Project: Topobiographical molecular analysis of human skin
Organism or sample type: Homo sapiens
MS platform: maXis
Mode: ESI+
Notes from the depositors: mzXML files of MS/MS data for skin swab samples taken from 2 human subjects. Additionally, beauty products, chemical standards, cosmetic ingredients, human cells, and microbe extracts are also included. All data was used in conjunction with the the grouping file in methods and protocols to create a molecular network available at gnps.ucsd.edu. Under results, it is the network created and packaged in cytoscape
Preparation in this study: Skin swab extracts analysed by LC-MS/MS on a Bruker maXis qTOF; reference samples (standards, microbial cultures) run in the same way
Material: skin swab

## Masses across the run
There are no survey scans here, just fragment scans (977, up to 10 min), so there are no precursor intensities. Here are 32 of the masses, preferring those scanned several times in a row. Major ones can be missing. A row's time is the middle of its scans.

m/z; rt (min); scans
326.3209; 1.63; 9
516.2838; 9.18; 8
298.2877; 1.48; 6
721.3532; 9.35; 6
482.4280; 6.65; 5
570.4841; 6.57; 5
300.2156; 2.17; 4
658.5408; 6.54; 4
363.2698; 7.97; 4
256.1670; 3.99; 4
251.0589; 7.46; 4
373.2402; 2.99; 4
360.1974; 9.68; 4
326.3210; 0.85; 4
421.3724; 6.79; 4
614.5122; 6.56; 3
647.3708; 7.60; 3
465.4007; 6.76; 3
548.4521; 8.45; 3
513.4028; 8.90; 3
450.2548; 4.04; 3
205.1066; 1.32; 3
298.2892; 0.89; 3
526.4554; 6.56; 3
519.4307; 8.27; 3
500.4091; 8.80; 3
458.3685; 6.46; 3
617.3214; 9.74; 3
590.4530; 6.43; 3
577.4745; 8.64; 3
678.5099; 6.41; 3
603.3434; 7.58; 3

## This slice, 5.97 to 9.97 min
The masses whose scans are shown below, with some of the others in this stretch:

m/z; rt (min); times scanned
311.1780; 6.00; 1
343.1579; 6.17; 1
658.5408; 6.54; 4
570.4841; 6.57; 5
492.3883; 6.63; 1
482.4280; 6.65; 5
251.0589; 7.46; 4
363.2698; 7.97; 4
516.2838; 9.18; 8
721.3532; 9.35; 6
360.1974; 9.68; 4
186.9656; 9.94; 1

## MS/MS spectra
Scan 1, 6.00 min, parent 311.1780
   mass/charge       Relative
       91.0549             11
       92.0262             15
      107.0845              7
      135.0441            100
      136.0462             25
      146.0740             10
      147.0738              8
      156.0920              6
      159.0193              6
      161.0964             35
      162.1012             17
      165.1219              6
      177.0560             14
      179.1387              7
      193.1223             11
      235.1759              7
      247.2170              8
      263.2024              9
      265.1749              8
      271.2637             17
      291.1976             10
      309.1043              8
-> Best ion formula, uncertain: C19H23N2O2+.
Peak assignments:
  m/z 193.1223 C12H17O2+
  m/z 161.0964 C11H13O+
  m/z 135.0441 C8H7O2+
  m/z 107.0845 C8H11+
  m/z 91.0549 C7H7+

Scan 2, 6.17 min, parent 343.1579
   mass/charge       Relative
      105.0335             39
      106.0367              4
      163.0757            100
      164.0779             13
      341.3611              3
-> [M+H]+ of C20H22O5; probably Di(propylene glycol) dibenzoate, CC(COCC(C)OC(=O)c1ccccc1)OC(=O)c1ccccc1 or a near isomer. Likely class: Benzene and substituted derivatives.
Peak assignments:
  m/z 163.0757 C10H11O2+
  m/z 105.0335 C7H5O+
Chance of each structure for C20H22O5 [M+H]+:
  Di(propylene glycol) dibenzoate, CC(COCC(C)OC(=O)c1ccccc1)OC(=O)c1ccccc1 (31%)
  2-(2-benzoyloxypropoxy)propyl benzoate, CC(COC(=O)c1ccccc1)OCC(C)OC(=O)c1ccccc1 (11%)
  3-(3-benzoyloxypropoxy)propyl benzoate, O=C(OCCCOCCCOC(=O)c1ccccc1)c1ccccc1 (10%)
  2-(1-benzoyloxypropan-2-yloxy)propyl benzoate, CC(COC(=O)c1ccccc1)OC(C)COC(=O)c1ccccc1 (9%)
  not listed (39%)

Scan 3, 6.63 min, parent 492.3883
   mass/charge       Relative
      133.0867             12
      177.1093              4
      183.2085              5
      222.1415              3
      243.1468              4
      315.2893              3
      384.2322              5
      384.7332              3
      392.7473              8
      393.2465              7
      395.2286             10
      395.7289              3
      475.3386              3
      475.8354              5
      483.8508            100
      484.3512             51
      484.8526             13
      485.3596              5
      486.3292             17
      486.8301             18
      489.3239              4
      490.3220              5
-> Best ion formula, uncertain: C26H54NO7+. This ion alone may not settle the call. Some main peaks are unassigned, so the spectrum may be mixed.

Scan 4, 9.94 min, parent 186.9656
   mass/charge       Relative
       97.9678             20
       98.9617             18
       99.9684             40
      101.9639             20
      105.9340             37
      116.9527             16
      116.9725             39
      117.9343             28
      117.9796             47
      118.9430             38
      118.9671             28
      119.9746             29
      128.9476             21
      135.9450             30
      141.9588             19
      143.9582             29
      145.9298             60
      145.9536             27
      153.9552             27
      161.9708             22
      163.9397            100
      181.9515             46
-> Likely inorganic or metal-containing ion.

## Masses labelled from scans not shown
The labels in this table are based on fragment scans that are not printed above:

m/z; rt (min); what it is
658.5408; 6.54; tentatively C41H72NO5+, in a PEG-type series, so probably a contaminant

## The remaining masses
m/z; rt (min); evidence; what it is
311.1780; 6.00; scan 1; tentatively C19H23N2O2+
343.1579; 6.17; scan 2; likely Di(propylene glycol) dibenzoate or an isomer, C20H22O5 [M+H]+, usually a lab contaminant
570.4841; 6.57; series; probably an ethoxylated polymer, in a series 44.026 Da apart in neutral mass
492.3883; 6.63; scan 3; tentatively C26H54NO7+ (the spectrum may be mixed), in a PEG-type series, so probably a contaminant
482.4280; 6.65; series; probably an ethoxylated polymer, in a series 44.026 Da apart in neutral mass
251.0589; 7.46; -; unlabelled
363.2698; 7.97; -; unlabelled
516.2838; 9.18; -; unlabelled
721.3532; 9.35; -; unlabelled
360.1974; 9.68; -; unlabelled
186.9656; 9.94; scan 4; probably an inorganic or metal-containing ion